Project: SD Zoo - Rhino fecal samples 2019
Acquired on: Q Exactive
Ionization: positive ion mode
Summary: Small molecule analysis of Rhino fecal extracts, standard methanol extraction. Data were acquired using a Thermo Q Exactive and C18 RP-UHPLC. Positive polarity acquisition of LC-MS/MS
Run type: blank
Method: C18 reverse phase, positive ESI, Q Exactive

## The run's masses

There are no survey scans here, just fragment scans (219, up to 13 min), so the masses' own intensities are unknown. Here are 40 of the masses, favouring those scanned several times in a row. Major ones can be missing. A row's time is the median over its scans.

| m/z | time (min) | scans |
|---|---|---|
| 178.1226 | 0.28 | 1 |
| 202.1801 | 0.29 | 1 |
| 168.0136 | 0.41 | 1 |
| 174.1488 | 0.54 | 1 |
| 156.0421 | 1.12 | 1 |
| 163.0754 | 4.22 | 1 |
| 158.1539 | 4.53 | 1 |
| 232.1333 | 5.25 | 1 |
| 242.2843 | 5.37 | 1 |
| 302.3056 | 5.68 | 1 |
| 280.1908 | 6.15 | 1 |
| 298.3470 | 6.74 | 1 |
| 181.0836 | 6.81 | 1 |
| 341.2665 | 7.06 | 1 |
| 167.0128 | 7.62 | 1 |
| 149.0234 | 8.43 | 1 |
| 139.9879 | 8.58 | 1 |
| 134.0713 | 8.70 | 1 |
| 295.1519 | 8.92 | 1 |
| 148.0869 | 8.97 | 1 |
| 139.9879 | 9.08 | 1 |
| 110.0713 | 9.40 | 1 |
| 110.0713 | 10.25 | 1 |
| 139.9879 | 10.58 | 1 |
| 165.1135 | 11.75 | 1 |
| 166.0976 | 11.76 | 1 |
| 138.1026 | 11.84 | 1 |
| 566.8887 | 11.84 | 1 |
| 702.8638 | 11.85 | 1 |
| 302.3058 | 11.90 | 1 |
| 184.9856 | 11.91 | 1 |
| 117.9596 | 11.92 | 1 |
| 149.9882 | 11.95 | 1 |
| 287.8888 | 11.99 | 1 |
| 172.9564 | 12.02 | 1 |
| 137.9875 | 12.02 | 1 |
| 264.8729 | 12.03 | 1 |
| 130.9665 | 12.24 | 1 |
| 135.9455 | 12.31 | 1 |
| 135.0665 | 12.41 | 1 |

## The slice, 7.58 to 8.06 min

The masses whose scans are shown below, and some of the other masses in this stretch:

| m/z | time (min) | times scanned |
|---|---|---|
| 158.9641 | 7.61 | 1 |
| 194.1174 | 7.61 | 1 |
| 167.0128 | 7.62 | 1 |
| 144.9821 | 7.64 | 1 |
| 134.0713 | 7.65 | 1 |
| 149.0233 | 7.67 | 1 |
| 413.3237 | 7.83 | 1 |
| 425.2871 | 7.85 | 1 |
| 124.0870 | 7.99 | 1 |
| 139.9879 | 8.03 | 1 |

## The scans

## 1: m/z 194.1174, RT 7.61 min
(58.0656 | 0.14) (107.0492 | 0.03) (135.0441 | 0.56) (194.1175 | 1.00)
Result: Tentatively (4-carboxyphenyl)methyl-trimethylazanium, C[N+](C)(C)Cc1ccc(C(=O)O)cc1 (C11H16NO2, [M]+). (p = 0.58).
Peak formulas, by exact mass: 194.1175 = C11H16NO2+ precursor; 135.0441 = C8H7O2+ (C3H9N lost); 107.0492 = C7H7O+ (C4H9NO lost); 58.0656 = C3H8N+ (C8H8O2 lost)
Candidates for C11H16NO2 [M]+, with the chance of each: (4-carboxyphenyl)methyl-trimethylazanium, C[N+](C)(C)Cc1ccc(C(=O)O)cc1, p=0.58; (3-carboxyphenyl)methyl-trimethylazanium, C[N+](C)(C)Cc1cccc(C(=O)O)c1, p=0.06; not listed, p=0.36

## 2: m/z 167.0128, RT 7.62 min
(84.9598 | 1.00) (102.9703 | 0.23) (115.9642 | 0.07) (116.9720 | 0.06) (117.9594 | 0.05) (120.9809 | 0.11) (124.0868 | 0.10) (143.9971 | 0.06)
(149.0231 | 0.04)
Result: Likely inorganic or metal-containing ion. (p = 0.80)

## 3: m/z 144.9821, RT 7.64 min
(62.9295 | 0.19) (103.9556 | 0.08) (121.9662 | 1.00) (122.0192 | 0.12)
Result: Likely inorganic or metal-containing ion. (p = 0.80)

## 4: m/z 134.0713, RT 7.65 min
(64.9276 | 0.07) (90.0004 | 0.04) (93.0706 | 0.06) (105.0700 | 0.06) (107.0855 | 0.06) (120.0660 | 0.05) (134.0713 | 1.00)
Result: Tentative composition C7H8N3+. This scan alone may not settle the call.

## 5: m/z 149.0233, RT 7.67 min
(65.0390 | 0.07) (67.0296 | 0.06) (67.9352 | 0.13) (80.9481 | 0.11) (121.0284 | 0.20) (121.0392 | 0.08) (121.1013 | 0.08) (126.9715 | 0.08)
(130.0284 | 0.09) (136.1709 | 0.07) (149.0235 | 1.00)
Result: Ion formula C8H5O3+; adduct and structure open.

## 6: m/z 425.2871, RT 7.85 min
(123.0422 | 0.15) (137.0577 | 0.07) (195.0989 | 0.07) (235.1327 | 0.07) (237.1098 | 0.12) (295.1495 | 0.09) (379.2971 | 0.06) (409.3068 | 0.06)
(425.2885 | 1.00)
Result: Ion C22H42NaO6+, likely [M+Na]+ of C22H42O6; structure open. (p = 0.75).
Peak formulas, by exact mass: 425.2885 = C22H42NaO6+ precursor; 237.1098 = C11H18NaO4+ (C11H24O2 lost); 195.0989 = C9H16NaO3+; 137.0577 = C6H10NaO2+; 123.0422 = C5H8NaO2+

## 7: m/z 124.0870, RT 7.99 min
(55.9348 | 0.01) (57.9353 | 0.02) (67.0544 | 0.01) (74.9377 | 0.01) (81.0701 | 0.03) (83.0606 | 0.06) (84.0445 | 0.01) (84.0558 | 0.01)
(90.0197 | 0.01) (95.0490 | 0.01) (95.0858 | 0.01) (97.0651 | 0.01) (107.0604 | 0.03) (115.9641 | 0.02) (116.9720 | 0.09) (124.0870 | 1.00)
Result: Ion formula C6H10N3+; adduct and structure open.

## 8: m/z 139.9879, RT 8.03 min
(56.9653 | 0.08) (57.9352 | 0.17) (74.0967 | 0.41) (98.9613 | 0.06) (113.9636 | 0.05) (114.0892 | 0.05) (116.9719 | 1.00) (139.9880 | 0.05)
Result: Likely inorganic or metal-containing ion. (p = 0.80)

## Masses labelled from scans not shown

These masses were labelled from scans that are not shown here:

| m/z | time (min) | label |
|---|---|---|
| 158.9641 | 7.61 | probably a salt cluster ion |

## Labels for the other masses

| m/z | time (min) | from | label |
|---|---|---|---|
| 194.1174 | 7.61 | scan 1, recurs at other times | tentatively (4-carboxyphenyl)methyl-trimethylazanium, C11H16NO2 [M]+, usually a lab contaminant (perhaps background, or a peak's tail) |
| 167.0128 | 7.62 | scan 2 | probably an inorganic or metal-containing ion |
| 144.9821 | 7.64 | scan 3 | probably an inorganic or metal-containing ion |
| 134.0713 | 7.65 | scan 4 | tentatively C7H8N3+ |
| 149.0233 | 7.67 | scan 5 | probably C8H5O3+ |
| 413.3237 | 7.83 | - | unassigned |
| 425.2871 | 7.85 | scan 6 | probably C22H42O6 [M+Na]+ |
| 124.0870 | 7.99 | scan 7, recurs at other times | probably C6H10N3+ (perhaps background, or a peak's tail) |
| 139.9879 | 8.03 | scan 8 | probably an inorganic or metal-containing ion |